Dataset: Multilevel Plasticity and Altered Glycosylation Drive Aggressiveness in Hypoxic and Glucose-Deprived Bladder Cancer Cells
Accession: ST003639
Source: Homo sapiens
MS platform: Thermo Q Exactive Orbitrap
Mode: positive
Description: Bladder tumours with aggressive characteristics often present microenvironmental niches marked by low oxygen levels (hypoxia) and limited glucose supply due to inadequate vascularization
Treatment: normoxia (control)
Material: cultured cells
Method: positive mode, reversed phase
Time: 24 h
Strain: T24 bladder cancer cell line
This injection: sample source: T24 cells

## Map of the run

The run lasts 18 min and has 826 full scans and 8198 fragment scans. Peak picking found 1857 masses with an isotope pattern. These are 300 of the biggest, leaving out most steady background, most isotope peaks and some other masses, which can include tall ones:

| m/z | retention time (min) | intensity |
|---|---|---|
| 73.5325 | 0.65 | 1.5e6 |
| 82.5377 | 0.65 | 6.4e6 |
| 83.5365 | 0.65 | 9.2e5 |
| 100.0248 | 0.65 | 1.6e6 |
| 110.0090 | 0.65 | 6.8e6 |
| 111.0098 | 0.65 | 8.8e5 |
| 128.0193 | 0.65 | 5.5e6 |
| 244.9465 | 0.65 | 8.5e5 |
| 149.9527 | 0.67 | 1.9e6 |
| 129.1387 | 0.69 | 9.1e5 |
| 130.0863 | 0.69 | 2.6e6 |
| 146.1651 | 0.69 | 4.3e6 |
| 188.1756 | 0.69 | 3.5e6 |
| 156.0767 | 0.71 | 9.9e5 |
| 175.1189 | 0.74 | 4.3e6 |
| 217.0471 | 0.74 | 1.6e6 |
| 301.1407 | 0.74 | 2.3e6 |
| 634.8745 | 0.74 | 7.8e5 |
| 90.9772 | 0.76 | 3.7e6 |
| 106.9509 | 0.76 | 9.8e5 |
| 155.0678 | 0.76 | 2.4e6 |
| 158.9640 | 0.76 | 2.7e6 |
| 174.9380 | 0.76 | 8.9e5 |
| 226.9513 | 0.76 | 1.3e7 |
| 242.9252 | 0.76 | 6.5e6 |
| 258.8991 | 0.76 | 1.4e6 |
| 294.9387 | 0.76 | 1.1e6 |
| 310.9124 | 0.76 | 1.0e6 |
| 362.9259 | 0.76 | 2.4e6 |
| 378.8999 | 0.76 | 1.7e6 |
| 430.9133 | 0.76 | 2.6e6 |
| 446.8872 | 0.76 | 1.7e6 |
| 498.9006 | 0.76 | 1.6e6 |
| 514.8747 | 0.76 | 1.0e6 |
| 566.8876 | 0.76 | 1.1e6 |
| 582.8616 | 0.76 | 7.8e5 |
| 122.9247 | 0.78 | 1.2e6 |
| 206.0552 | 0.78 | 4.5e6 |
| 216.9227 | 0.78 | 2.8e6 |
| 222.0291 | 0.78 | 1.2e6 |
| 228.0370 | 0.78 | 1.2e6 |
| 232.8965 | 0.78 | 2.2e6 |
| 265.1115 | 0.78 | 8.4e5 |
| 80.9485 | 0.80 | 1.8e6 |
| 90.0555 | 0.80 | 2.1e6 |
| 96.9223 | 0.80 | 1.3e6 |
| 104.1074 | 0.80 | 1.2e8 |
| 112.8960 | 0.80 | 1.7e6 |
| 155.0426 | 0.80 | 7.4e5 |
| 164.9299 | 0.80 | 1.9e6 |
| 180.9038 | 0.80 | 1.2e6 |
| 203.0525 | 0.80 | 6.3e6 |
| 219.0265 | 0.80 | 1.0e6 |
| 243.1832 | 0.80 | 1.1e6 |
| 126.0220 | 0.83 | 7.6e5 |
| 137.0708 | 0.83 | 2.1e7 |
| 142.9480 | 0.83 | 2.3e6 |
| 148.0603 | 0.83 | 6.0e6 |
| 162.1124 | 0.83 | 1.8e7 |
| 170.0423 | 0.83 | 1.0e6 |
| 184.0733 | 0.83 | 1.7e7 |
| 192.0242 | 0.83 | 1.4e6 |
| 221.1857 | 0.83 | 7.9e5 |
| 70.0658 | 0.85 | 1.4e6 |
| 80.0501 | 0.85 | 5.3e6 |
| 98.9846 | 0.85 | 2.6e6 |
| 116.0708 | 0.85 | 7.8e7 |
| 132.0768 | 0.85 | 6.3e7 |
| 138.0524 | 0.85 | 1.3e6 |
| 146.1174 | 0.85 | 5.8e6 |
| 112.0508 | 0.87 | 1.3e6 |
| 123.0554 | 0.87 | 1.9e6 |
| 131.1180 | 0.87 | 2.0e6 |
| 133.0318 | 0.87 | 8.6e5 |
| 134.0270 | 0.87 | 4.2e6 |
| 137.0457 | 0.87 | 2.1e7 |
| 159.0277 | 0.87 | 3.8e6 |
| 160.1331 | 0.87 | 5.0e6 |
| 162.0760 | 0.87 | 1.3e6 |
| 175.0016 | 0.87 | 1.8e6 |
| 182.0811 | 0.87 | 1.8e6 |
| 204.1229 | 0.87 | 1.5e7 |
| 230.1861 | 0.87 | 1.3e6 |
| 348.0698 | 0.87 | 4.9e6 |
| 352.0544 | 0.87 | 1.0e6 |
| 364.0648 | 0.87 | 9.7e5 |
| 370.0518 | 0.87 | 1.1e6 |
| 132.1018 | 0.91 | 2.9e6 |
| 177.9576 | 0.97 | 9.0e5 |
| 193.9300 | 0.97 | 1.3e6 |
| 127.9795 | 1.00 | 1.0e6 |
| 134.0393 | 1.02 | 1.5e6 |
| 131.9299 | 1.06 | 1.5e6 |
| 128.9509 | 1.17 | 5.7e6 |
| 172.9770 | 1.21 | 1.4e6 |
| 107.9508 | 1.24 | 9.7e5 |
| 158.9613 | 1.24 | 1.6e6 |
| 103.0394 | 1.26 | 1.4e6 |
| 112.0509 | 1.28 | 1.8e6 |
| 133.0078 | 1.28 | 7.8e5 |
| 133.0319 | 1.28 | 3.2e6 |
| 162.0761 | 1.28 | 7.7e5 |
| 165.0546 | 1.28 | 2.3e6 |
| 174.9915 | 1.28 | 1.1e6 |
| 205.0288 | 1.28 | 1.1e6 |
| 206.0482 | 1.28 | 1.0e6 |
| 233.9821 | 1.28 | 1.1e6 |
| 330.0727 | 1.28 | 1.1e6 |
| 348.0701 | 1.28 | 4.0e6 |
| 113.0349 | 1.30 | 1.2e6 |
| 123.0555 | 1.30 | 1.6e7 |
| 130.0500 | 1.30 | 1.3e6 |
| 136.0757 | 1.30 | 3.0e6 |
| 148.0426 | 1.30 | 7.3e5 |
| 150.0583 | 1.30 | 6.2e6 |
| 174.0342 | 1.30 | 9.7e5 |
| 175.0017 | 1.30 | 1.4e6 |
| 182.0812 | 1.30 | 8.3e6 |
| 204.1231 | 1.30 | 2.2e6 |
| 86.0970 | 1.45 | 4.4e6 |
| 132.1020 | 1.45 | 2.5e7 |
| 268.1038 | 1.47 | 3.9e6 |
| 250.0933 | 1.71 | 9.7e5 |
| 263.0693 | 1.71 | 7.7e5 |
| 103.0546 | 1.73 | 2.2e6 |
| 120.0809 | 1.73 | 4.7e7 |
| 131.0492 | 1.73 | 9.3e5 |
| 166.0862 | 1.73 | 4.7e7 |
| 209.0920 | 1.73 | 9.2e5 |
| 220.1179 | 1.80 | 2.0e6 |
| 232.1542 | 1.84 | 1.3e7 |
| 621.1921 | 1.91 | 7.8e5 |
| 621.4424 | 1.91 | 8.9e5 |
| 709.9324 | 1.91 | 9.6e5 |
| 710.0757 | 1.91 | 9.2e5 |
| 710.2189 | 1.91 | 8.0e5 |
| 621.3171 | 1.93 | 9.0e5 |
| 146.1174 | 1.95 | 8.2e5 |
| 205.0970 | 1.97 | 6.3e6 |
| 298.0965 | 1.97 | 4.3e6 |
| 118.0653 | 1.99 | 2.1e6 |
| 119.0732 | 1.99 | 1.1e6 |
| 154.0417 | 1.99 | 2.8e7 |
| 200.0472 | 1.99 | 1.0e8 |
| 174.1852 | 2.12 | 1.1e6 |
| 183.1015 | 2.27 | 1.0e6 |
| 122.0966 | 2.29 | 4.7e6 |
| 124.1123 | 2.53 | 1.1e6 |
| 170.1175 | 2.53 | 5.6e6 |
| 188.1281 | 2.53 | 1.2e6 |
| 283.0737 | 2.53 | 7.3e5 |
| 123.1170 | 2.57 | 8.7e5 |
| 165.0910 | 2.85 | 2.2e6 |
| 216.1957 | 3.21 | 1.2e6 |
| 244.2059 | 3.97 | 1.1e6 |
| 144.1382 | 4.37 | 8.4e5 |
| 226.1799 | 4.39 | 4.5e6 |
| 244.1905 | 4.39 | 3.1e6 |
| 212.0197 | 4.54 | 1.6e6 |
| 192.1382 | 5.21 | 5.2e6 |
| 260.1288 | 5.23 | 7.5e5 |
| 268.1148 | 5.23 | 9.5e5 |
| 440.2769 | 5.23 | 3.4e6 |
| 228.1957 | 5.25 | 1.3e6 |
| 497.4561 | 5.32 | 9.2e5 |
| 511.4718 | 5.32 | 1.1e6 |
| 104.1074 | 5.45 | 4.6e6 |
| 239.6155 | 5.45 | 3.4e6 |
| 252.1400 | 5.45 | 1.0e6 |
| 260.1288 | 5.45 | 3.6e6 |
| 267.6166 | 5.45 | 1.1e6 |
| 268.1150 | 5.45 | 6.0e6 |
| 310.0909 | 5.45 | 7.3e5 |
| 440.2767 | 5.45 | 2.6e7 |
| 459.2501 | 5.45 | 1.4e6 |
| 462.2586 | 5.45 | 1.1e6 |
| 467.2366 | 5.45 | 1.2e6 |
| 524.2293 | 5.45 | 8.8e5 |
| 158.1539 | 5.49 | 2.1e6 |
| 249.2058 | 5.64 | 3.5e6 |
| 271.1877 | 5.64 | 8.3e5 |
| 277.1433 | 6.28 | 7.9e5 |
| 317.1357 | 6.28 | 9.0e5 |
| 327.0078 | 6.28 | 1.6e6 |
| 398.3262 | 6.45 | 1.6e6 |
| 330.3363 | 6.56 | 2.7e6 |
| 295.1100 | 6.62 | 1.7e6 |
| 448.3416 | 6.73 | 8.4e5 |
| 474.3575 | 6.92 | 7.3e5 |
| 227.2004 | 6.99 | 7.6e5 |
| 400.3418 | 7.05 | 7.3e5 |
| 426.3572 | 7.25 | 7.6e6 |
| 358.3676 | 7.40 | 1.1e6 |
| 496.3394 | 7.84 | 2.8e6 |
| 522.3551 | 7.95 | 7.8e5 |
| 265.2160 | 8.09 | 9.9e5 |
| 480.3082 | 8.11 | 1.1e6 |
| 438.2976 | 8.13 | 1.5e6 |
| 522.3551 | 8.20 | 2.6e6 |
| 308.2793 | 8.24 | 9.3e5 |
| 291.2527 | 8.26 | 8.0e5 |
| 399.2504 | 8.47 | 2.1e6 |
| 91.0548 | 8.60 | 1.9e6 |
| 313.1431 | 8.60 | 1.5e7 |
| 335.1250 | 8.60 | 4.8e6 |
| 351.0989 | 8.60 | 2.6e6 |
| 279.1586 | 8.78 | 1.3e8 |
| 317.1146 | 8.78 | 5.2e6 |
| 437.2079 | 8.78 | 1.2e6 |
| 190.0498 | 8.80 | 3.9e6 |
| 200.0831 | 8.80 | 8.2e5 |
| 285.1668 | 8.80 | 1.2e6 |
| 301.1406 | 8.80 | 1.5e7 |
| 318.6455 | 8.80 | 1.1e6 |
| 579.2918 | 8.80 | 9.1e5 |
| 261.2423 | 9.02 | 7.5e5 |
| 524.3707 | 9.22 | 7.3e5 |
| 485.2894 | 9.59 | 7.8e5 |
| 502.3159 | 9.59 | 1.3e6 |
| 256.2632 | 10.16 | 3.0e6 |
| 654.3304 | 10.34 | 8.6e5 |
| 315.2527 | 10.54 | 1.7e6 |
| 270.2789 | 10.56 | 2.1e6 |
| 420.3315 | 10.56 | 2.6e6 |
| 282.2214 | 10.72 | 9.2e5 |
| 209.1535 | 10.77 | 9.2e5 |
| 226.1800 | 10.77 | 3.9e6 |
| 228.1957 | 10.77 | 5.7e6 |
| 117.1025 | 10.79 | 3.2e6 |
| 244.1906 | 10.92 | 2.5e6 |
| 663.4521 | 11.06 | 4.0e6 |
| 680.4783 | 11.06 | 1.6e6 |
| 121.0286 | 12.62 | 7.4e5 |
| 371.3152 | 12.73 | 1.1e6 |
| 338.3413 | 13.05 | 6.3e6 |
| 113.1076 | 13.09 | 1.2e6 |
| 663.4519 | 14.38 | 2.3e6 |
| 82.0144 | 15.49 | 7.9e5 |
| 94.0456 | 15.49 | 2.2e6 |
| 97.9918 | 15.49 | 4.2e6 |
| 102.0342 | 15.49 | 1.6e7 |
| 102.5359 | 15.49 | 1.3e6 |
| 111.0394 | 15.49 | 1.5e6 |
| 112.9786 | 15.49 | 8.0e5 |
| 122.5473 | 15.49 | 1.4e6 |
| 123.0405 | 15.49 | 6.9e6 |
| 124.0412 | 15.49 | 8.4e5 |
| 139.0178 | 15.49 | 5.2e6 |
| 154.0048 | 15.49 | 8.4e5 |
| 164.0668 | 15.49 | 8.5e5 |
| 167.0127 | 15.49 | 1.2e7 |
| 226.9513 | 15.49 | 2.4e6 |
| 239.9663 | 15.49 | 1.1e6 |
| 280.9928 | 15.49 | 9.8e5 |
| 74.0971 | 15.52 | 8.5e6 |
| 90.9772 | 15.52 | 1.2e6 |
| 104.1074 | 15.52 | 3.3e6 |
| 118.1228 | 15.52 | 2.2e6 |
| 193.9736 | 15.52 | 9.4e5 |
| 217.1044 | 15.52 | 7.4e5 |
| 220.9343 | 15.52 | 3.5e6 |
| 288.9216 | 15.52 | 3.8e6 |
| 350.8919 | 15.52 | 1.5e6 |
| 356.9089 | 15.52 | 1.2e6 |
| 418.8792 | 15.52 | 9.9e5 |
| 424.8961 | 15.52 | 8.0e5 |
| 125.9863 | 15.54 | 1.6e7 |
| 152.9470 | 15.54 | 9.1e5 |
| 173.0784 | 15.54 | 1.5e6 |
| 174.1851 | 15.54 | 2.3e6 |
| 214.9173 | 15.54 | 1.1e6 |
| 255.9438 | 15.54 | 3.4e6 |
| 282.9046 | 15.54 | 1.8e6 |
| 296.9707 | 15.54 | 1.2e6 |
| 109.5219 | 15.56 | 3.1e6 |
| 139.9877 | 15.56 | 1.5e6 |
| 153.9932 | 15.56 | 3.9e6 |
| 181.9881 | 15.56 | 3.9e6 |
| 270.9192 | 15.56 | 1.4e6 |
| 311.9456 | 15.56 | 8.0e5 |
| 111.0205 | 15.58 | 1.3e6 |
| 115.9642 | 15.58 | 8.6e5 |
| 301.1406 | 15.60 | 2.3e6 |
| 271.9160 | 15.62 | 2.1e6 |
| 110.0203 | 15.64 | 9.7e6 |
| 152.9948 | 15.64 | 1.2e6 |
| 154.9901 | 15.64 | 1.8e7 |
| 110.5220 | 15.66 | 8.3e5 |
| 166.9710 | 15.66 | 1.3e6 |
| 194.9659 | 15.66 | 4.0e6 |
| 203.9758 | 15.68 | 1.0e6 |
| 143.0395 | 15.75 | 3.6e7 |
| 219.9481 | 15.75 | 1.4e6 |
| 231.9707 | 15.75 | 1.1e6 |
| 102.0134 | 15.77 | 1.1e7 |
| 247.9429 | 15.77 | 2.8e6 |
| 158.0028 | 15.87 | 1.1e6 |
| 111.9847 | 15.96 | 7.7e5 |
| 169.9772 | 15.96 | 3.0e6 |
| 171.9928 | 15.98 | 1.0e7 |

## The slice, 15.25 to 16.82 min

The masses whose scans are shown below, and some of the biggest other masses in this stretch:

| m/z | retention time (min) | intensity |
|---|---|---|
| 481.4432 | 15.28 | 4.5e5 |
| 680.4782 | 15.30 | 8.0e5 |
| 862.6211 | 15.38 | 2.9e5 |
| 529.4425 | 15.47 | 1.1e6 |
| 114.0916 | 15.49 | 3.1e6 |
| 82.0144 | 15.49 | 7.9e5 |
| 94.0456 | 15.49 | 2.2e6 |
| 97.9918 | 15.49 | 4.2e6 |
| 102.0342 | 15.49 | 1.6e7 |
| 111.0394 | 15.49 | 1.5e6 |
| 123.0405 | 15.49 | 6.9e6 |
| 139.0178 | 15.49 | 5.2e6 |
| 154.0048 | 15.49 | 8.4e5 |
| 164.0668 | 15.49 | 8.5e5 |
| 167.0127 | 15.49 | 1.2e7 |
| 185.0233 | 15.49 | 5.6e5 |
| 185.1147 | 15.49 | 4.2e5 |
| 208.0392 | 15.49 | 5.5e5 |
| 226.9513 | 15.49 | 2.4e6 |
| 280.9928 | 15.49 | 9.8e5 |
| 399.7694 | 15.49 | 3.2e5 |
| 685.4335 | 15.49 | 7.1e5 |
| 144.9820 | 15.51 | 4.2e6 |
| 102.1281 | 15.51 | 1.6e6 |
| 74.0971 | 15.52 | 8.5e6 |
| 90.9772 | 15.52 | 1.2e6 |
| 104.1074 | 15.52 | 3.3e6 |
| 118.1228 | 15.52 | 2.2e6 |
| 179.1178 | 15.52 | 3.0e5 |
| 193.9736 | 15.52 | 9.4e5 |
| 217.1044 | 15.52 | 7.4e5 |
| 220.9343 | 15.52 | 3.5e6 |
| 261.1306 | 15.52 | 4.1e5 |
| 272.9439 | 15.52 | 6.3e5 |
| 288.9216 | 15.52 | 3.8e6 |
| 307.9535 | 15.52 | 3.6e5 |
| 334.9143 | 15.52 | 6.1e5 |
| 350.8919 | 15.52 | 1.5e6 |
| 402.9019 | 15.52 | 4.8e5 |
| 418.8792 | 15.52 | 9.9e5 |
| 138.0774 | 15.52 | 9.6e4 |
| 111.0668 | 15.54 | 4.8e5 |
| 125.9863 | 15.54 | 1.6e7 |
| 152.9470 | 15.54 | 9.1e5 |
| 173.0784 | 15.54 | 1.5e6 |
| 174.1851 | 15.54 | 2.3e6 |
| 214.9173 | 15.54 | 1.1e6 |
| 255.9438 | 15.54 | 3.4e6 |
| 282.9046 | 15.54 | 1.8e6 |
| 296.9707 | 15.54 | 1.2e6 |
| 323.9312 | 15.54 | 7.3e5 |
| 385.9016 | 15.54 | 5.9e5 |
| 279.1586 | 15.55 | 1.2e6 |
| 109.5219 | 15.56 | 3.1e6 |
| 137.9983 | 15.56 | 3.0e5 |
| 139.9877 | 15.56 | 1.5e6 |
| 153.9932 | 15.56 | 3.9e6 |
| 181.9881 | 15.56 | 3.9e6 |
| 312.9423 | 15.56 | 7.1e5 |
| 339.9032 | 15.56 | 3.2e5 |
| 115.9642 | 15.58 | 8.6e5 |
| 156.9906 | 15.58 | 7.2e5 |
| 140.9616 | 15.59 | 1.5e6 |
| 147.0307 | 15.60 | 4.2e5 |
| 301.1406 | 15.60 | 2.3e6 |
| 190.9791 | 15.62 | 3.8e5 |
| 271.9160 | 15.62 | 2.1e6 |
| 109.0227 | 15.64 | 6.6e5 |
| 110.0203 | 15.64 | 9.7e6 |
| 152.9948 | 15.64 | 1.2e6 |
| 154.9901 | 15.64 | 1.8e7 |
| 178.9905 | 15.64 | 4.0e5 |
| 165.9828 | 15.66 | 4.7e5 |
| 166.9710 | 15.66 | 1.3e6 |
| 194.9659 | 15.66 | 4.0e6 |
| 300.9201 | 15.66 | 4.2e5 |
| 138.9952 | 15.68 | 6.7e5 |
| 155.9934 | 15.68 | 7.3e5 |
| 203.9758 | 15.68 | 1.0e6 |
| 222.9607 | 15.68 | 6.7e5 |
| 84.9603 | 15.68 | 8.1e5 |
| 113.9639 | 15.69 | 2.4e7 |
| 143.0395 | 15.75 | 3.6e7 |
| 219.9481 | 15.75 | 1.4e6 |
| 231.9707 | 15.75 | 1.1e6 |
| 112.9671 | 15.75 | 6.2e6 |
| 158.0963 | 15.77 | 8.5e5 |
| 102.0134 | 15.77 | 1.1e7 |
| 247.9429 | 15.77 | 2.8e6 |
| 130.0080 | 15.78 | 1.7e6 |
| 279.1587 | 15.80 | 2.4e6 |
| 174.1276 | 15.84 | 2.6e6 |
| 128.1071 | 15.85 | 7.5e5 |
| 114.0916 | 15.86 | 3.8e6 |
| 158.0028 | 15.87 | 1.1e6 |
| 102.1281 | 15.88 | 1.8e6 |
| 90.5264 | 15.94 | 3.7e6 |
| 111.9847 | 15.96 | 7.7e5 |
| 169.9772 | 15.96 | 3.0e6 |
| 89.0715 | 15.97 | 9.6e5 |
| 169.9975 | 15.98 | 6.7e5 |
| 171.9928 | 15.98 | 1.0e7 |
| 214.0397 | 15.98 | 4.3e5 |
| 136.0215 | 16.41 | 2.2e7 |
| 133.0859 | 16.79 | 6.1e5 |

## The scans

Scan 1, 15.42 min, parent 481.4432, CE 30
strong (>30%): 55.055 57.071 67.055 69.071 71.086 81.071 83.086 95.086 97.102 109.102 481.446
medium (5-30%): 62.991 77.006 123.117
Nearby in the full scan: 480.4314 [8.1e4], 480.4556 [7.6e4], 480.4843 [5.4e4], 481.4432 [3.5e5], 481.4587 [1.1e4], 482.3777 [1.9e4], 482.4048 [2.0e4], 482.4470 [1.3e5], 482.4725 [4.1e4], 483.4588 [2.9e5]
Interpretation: Tentative formulas, best first: C31H61OS+ 0.57. If right, neutral C31H60OS, [M+H]+. Assuming C31H61OS+: assigned product ions: 123.117 C9H15+, 109.102 C8H13+, 97.102 C7H13+, 95.086 C7H11+, 83.086 C6H11+, 81.071 C6H9+, 77.006 C2H5OS+, 71.086 C5H11+, 69.071 C5H9+, 67.055 C5H7+, 62.991 CH3OS+, 57.071 C4H9+, 55.055 C4H7+.

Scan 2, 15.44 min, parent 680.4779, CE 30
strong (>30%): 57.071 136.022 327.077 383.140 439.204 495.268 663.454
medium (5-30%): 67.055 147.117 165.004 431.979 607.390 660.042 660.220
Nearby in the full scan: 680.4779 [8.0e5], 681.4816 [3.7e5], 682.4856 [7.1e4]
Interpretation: Tentatively Tris(2,4-di-tert-butylphenyl)phosphate, CC(C)(C)c1ccc(OP(=O)(Oc2ccc(C(C)(C)C)cc2C(C)(C)C)Oc2ccc(C(C)(C)C)cc2C(C)(C)C)c(C(C)(C)C)c1 (C42H63O4P, [M+NH4]+). This scan alone may not settle the call.
Possible structures for C42H63O4P [M+NH4]+ (probability):
  Tris(2,4-di-tert-butylphenyl)phosphate, CC(C)(C)c1ccc(OP(=O)(Oc2ccc(C(C)(C)C)cc2C(C)(C)C)Oc2ccc(C(C)(C)C)cc2C(C)(C)C)c(C(C)(C)C)c1 0.68
  not listed 0.32
Annotated peaks:
  m/z 57.071 C4H9+
  m/z 67.055 C5H7+
  m/z 147.117 C11H15+
  m/z 439.204 C26H32O4P+
  m/z 495.268 C30H40O4P+ (loss of C12H27N)
  m/z 663.454 C42H64O4P+ (loss of NH3)

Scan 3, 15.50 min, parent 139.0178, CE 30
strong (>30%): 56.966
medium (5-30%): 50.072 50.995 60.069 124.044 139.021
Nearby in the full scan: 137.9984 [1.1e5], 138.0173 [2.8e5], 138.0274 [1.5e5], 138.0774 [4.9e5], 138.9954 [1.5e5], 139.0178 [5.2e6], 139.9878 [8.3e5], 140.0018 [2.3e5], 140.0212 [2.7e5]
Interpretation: Likely inorganic or metal-containing ion. This scan alone may not settle the call.

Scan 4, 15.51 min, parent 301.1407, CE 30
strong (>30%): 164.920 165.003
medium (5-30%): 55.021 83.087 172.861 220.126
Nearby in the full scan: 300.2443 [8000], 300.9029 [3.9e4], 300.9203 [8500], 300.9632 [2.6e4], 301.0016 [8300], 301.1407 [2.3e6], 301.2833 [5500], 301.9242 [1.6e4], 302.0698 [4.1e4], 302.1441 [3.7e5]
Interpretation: The ion is C16H22NaO4+. This ion alone may not settle the call. Much of the strong signal is not assigned to this ion.

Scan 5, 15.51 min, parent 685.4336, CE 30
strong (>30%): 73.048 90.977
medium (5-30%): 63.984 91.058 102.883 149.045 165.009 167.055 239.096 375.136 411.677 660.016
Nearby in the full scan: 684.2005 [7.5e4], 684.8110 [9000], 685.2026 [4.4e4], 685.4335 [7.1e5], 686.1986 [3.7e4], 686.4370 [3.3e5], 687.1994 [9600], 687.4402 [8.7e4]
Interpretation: Ion formula probably C42H63NaO4P+. This ion alone may not settle the call. Much of the strong signal is not assigned to this ion.

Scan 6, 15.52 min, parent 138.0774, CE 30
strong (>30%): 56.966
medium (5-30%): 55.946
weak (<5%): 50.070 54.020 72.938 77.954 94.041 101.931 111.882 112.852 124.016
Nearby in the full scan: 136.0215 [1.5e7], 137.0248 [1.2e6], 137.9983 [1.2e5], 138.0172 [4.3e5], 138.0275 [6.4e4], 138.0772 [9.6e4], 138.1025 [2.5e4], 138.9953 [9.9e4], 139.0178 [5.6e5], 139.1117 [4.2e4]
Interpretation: The ion is C5H8N5+. This scan alone may not settle the call. The spectrum may be mixed.

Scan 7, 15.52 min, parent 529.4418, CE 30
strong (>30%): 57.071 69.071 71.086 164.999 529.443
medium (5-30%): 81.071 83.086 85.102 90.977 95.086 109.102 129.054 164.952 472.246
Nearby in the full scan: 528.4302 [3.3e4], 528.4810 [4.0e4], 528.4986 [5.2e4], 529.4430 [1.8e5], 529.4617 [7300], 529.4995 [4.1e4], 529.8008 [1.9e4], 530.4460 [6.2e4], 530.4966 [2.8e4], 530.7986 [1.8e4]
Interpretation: By mass alone: 109.102 C8H13+, 95.086 C7H11+, 85.102 C6H13+, 83.086 C6H11+, 81.071 C6H9+, 71.086 C5H11+, 69.071 C5H9+, 57.071 C4H9+.

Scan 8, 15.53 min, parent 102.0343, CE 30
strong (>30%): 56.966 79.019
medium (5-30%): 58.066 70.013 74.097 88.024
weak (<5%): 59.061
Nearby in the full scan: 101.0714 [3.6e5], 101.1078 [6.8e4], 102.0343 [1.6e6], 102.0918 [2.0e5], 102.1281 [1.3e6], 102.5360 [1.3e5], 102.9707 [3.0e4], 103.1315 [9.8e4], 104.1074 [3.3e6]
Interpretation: No confident match or formula. The spectrum may be mixed.

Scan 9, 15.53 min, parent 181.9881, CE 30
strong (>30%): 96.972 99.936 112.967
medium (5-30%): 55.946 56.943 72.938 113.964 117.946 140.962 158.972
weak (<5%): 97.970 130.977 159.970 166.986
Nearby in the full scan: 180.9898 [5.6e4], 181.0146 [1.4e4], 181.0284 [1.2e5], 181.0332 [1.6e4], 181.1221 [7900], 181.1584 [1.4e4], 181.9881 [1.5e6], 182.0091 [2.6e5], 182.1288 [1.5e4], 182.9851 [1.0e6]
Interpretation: Likely inorganic or metal-containing ion.

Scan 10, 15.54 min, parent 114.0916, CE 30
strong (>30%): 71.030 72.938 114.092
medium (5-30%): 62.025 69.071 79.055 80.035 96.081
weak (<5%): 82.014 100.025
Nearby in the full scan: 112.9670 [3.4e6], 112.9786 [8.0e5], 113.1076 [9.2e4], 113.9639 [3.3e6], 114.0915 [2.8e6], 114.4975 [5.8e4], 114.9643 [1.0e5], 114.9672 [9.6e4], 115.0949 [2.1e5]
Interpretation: Ion formula probably C6H12NO+. Much of the strong signal is not assigned to this ion. The spectrum may be mixed.

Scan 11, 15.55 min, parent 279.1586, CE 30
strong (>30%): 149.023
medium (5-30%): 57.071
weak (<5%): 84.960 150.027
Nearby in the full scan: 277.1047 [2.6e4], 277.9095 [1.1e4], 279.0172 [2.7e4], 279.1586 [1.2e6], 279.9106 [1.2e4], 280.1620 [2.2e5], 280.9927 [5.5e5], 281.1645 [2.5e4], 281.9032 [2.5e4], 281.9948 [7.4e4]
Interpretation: [M+H]+ of C16H22O4; a weak lead is Dibutyl phthalate, CCCCOC(=O)c1ccccc1C(=O)OCCCC or something close to it. Likely class: Benzene and substituted derivatives.
Annotated peaks:
  m/z 57.071 C4H9+
  m/z 149.023 C8H5O3+ (loss of C8H18O)

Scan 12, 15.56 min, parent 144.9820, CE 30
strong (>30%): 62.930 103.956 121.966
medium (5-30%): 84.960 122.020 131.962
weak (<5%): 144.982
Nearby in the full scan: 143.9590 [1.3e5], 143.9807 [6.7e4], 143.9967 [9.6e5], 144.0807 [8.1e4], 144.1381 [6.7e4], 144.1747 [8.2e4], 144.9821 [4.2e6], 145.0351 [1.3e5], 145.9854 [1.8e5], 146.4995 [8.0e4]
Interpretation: Likely inorganic or metal-containing ion.

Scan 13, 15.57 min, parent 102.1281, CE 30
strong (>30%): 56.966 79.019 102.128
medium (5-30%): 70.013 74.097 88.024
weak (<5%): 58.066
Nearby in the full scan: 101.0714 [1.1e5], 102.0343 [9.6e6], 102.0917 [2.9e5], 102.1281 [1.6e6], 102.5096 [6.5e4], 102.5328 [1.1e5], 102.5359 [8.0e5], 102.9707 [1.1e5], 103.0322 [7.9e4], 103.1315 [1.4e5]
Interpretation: Ion formula probably C6H16N+. This scan alone may not settle the call. Much of the strong signal is not assigned to this ion. The spectrum may be mixed.

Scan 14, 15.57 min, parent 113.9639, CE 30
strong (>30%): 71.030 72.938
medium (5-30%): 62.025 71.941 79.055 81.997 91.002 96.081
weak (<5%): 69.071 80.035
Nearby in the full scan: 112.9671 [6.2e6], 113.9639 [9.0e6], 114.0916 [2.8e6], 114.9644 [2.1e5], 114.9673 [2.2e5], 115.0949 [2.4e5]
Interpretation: Unknown.

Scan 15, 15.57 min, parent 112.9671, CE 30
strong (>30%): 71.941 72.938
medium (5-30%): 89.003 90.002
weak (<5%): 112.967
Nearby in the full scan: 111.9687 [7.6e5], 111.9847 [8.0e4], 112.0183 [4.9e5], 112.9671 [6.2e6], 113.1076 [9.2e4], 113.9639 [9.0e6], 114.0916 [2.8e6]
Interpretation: Likely inorganic or metal-containing ion.

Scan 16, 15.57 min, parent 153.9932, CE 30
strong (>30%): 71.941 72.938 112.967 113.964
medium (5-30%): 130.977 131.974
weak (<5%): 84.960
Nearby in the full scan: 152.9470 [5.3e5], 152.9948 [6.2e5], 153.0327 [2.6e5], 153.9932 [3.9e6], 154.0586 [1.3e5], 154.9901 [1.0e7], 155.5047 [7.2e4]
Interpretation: Likely inorganic or metal-containing ion.

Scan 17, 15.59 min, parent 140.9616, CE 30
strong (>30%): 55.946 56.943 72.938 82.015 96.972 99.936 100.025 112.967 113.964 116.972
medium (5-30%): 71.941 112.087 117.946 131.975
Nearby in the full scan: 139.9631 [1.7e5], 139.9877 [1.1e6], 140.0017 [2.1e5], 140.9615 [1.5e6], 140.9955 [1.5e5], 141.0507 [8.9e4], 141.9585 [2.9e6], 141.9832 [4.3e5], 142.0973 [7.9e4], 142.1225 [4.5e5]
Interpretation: Likely inorganic or metal-containing ion.

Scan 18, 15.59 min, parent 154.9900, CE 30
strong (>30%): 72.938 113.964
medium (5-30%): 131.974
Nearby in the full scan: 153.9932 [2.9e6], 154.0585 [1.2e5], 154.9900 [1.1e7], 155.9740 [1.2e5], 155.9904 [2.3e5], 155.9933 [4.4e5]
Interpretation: Likely inorganic or metal-containing ion.

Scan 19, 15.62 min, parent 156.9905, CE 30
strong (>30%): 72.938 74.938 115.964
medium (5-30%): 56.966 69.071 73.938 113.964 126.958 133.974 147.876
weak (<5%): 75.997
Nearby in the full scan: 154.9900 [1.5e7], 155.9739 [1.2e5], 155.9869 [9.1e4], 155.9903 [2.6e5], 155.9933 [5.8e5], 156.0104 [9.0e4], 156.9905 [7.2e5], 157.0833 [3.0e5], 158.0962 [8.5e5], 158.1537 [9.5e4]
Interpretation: Likely inorganic or metal-containing ion.

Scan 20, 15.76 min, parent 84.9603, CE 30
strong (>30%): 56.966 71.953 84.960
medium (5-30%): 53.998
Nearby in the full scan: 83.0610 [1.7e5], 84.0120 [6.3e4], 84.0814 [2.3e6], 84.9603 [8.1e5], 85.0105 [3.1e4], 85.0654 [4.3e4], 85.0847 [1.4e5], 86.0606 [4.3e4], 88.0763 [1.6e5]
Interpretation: Likely inorganic or metal-containing ion. This scan alone may not settle the call.

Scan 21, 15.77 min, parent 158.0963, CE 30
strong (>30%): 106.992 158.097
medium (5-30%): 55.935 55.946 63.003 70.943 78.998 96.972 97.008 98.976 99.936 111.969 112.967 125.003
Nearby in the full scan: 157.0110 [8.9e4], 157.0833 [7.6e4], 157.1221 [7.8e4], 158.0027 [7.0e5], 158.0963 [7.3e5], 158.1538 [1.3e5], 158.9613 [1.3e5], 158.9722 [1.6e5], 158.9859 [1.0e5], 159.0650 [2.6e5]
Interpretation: Likely inorganic or metal-containing ion. This scan alone may not settle the call. The spectrum may be mixed.

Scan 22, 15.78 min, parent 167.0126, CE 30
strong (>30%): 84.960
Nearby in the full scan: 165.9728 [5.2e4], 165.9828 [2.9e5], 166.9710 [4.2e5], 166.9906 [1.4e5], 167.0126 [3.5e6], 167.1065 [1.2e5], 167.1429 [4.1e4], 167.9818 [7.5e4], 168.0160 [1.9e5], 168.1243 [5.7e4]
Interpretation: Likely inorganic or metal-containing ion.

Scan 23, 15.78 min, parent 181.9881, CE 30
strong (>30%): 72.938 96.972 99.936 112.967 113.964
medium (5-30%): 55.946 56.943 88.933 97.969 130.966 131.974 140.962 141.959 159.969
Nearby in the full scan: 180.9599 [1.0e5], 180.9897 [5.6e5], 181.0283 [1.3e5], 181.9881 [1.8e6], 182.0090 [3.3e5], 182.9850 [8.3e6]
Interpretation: Likely inorganic or metal-containing ion.

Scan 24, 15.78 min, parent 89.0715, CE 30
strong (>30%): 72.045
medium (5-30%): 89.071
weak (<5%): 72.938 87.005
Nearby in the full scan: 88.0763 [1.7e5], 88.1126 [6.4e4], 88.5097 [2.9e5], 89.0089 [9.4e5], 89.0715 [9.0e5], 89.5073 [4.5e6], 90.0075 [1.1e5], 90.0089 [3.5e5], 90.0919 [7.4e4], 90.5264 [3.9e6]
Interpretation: C3H9N2O+; most likely C3H8N2O as [M+H]+. No structure assigned. The spectrum may be mixed.
Possible structures for C3H8N2O [M+H]+ (probability):
  1,1-Dimethylurea, CN(C)C(N)=O 0.07
  beta-alaninamide, NCCC(N)=O 0.07
  not listed 0.86
Annotated peaks:
  m/z 72.045 C3H6NO+ (loss of NH3)
  m/z 89.071 C3H9N2O+ precursor

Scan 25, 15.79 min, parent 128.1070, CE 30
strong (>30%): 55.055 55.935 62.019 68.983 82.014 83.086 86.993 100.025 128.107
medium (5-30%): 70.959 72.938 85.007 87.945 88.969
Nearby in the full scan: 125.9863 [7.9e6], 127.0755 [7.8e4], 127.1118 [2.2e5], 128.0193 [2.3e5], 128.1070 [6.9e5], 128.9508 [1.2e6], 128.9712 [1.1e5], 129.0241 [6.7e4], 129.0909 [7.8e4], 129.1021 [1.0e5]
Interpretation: Ion formula probably C7H14NO+. This scan alone may not settle the call. Much of the strong signal is not assigned to this ion.

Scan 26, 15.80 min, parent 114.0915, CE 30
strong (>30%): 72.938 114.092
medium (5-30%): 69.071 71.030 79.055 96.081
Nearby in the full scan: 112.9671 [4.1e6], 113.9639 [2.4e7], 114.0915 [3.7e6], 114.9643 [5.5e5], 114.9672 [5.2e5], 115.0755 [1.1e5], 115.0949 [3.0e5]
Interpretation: Ion formula probably C6H12NO+. Much of the strong signal is not assigned to this ion. The spectrum may be mixed.

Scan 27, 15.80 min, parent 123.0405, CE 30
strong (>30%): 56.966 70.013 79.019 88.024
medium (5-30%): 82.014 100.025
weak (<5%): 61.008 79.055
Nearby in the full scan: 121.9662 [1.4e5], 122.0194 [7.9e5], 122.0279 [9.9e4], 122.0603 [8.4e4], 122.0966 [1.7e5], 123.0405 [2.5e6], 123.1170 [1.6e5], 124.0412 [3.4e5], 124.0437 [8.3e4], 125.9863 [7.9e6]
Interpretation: Probably not a sample metabolite as such: magnesium adduct ion, MgC4H7N2O+.

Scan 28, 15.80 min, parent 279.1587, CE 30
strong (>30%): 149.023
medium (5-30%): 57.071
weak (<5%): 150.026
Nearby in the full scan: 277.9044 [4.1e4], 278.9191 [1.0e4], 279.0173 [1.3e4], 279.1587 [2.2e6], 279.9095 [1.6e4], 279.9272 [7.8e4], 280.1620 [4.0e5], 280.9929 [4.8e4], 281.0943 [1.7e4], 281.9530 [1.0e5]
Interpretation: [M+H]+ of C16H22O4; a weak lead is Dibutyl phthalate, CCCCOC(=O)c1ccccc1C(=O)OCCCC or something close to it.
Annotated peaks:
  m/z 57.071 C4H9+
  m/z 149.023 C8H5O3+ (loss of C8H18O)

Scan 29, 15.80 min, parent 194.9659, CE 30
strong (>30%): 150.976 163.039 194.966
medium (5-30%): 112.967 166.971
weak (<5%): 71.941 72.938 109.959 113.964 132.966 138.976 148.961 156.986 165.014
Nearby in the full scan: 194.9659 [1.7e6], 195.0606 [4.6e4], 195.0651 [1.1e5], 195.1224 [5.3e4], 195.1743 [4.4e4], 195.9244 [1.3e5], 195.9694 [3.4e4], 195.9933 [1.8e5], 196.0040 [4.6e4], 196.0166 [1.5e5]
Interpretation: Likely inorganic or metal-containing ion.

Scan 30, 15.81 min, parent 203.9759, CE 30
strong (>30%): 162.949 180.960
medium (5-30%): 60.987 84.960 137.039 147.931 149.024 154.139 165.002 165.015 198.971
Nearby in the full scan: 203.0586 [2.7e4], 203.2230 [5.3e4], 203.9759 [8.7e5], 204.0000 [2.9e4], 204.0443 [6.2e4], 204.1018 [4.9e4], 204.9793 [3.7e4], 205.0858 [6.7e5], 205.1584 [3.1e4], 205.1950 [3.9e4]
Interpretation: Likely inorganic or metal-containing ion.

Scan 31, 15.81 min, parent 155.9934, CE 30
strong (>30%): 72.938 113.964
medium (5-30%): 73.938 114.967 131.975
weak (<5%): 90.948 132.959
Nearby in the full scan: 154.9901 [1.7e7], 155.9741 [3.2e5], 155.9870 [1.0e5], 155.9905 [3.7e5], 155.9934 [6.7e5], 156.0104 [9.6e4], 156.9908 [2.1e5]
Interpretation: Likely inorganic or metal-containing ion. The spectrum may be mixed.

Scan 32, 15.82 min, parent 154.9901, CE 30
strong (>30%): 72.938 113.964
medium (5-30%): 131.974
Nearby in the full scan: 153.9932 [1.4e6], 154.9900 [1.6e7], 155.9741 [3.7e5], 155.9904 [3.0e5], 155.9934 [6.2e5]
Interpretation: Likely inorganic or metal-containing ion.

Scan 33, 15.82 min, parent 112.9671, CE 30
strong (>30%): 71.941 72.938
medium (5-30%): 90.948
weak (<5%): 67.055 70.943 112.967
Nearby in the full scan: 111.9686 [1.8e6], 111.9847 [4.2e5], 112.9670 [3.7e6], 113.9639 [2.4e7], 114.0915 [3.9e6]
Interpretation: Likely inorganic or metal-containing ion.

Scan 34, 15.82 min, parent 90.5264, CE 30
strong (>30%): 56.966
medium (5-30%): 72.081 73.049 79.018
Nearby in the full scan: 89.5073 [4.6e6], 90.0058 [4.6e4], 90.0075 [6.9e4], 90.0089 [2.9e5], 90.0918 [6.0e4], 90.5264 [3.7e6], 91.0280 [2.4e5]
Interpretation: Unknown.

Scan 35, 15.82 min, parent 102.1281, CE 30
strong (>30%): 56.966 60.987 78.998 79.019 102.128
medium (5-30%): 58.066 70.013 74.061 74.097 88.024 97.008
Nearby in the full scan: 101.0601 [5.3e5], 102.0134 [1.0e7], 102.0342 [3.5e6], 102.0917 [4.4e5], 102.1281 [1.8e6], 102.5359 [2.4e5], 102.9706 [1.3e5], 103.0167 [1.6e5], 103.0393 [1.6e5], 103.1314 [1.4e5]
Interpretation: Ion formula probably C6H16N+. This scan alone may not settle the call. Much of the strong signal is not assigned to this ion. The spectrum may be mixed.

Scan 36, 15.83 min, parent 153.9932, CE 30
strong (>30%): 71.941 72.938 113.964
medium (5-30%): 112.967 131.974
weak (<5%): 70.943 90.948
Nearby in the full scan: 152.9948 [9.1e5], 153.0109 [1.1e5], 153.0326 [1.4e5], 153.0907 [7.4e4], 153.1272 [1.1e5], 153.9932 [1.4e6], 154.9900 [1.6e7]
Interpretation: Likely inorganic or metal-containing ion.

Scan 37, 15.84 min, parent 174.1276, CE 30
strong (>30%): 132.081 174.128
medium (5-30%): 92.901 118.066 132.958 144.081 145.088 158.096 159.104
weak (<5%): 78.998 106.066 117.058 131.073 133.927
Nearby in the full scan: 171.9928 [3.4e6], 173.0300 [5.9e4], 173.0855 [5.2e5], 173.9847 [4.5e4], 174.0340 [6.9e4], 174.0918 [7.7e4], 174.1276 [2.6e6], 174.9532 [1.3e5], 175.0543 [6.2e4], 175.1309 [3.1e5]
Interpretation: Likely 2,2,4-Trimethyl-1,2-dihydroquinoline, CC1=CC(C)(C)Nc2ccccc21 (C12H15N, [M+H]+).
Possible structures for C12H15N [M+H]+ (probability):
  2,2,4-Trimethyl-1,2-dihydroquinoline, CC1=CC(C)(C)Nc2ccccc21 0.86
  not listed 0.14
Annotated peaks:
  m/z 106.066 C7H8N+ (loss of C5H8)
  m/z 118.066 C8H8N+ (loss of C4H8)
  m/z 132.081 C9H10N+ (loss of C3H6)
  m/z 144.081 C10H10N+ (loss of C2H6)
  m/z 145.088 C10H11N+•
  m/z 158.096 C11H12N+ (loss of CH4)
  m/z 159.104 C11H13N+•
  m/z 174.128 C12H16N+ precursor

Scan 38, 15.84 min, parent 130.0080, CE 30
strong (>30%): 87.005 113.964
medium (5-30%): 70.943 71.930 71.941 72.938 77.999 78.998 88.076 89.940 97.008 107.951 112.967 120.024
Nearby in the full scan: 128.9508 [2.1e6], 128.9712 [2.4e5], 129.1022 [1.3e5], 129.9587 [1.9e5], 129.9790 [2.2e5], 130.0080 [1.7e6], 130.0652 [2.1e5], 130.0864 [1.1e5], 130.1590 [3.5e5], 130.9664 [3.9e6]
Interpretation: Likely inorganic or metal-containing ion. This scan alone may not settle the call.

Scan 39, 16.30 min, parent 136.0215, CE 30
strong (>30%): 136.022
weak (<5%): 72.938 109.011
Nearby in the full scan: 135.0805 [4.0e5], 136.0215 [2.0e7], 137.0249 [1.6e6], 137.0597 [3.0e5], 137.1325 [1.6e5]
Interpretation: The ion is C7H6NS+.
Annotated peaks:
  m/z 109.011 C6H5S+ (loss of HCN)
  m/z 136.022 C7H6NS+ precursor

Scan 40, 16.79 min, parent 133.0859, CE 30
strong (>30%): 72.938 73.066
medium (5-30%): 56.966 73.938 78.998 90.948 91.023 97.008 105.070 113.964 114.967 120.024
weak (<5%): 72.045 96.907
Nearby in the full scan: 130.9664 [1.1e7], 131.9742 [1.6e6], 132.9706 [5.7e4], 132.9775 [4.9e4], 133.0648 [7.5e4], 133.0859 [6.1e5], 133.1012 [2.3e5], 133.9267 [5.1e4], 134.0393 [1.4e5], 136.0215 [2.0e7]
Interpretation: C6H13O3+; most likely C6H12O3 as [M+H]+. No structure assigned.
Possible structures for C6H12O3 [M+H]+ (probability):
  Propylene glycol methyl ether acetate, COCC(C)OC(C)=O 0.15
  4-hydroxybutyl acetate, CC(=O)OCCCCO 0.03
  not listed 0.82
Annotated peaks:
  m/z 73.066 C4H9O+ (loss of C2H4O2)

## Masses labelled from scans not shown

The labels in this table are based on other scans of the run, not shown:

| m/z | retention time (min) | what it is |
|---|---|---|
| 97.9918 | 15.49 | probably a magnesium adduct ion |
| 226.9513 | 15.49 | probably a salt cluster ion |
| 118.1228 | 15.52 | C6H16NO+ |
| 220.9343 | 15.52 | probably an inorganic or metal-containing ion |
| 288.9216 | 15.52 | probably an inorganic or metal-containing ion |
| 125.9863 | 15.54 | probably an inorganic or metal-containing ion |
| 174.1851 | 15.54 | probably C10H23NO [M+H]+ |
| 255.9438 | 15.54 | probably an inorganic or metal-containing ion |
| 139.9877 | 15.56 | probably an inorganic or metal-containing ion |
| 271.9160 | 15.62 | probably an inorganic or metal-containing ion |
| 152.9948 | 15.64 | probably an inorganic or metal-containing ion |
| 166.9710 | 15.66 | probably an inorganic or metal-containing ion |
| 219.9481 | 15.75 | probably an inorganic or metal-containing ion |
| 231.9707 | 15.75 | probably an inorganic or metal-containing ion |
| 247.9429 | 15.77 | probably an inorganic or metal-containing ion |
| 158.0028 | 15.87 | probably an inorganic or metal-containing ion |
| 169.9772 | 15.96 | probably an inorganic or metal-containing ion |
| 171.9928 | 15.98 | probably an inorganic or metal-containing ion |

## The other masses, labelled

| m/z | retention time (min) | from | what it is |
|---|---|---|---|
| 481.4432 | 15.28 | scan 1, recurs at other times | unlabelled (perhaps background, or a peak's tail) |
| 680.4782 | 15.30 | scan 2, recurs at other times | tentatively Tris(2,4-di-tert-butylphenyl)phosphate, C42H63O4P [M+NH4]+, usually a lab contaminant (perhaps background, or a peak's tail) |
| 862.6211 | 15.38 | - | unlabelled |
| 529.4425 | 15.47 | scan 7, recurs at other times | unlabelled (perhaps background, or a peak's tail) |
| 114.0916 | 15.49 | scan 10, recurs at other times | tentatively C6H12NO+ (the spectrum may be mixed) (perhaps background, or a peak's tail) |
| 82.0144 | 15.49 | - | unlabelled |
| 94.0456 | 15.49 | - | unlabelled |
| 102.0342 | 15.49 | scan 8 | unlabelled |
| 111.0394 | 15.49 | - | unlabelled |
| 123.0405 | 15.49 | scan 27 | probably a magnesium adduct ion |
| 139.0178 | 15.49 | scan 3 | probably an inorganic or metal-containing ion |
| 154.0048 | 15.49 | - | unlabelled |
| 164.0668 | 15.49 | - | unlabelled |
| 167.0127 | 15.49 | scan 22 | probably an inorganic or metal-containing ion |
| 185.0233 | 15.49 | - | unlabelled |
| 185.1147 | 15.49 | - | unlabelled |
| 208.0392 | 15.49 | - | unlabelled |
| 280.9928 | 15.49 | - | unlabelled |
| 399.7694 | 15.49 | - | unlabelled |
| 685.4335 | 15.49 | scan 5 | tentatively C42H63NaO4P+ (the spectrum may be mixed) |
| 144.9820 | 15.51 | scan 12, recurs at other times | probably an inorganic or metal-containing ion (perhaps background, or a peak's tail) |
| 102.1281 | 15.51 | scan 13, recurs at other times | tentatively C6H16N+ (the spectrum may be mixed) (perhaps background, or a peak's tail) |
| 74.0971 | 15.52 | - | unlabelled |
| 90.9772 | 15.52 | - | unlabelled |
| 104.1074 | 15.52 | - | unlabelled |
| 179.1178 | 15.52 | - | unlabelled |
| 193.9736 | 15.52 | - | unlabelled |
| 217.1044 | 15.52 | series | probably a PEG-type polymer or detergent, one of a series 44.026 Da apart in neutral mass |
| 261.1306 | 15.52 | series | probably a PEG-type polymer or detergent, one of a series 44.026 Da apart in neutral mass |
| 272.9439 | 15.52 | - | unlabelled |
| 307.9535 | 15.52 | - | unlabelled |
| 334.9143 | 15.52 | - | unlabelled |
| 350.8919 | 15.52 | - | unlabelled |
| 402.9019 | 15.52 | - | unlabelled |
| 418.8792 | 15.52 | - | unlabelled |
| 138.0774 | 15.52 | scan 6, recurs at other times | probably C5H8N5+ (the spectrum may be mixed) (perhaps background, or a peak's tail) |
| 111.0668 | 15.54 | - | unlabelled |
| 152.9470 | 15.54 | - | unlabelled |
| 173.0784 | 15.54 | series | probably a PEG-type polymer or detergent, one of a series 44.026 Da apart in neutral mass |
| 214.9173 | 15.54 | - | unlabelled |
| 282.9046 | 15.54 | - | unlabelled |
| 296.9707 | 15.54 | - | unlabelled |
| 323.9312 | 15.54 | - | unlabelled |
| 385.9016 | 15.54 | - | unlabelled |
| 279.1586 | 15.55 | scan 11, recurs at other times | tentatively Dibutyl phthalate or an isomer, C16H22O4 [M+H]+, usually a lab contaminant (perhaps background, or a peak's tail) |
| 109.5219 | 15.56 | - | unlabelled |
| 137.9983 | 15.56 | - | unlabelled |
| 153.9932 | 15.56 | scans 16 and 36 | probably an inorganic or metal-containing ion |
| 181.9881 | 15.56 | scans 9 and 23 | probably an inorganic or metal-containing ion |
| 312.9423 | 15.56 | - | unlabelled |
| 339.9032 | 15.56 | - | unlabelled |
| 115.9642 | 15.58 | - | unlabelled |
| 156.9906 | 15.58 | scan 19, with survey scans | probably an isotope peak of 153.9932 |
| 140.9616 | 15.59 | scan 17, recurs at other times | probably an inorganic or metal-containing ion (perhaps background, or a peak's tail) |
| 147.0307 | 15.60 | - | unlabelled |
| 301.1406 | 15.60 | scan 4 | probably C16H22NaO4+ (the spectrum may be mixed) |
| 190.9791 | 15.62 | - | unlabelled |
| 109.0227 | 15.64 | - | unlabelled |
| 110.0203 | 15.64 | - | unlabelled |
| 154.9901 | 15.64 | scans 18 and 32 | probably an inorganic or metal-containing ion |
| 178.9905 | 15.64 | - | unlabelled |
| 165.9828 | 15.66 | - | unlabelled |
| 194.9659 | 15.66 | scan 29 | probably an inorganic or metal-containing ion |
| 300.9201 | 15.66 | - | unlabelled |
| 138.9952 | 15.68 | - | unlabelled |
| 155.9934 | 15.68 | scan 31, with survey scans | probably an isotope peak of 154.9901 |
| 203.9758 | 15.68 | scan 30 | probably an inorganic or metal-containing ion |
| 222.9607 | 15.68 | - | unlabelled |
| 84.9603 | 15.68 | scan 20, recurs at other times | probably an inorganic or metal-containing ion (perhaps background, or a peak's tail) |
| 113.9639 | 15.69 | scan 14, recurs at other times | unlabelled (perhaps background, or a peak's tail) |
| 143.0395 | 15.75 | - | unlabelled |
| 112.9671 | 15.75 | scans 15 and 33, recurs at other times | probably an inorganic or metal-containing ion (perhaps background, or a peak's tail) |
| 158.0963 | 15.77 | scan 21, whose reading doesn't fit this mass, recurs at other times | unlabelled (perhaps background, or a peak's tail) |
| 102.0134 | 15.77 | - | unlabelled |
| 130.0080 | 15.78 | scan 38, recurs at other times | probably an inorganic or metal-containing ion (perhaps background, or a peak's tail) |
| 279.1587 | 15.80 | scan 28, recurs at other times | tentatively Dibutyl phthalate or an isomer, C16H22O4 [M+H]+, usually a lab contaminant (perhaps background, or a peak's tail) |
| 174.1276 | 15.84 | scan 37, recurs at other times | likely 2,2,4-Trimethyl-1,2-dihydroquinoline, C12H15N [M+H]+, usually a lab contaminant (perhaps background, or a peak's tail) |
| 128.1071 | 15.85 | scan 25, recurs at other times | tentatively C7H14NO+ (the spectrum may be mixed) (perhaps background, or a peak's tail) |
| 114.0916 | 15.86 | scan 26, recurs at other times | tentatively C6H12NO+ (the spectrum may be mixed) (perhaps background, or a peak's tail) |
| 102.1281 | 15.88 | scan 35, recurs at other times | tentatively C6H16N+ (the spectrum may be mixed) (perhaps background, or a peak's tail) |
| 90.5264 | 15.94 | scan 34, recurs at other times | unlabelled (perhaps background, or a peak's tail) |
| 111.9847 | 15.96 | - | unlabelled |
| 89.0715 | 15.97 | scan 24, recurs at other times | probably C3H8N2O [M+H]+ (the spectrum may be mixed) (perhaps background, or a peak's tail) |
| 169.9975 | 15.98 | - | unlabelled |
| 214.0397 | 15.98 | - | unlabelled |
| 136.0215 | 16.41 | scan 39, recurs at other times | C7H6NS+ (perhaps background, or a peak's tail) |
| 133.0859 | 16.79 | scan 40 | probably C6H12O3 [M+H]+ |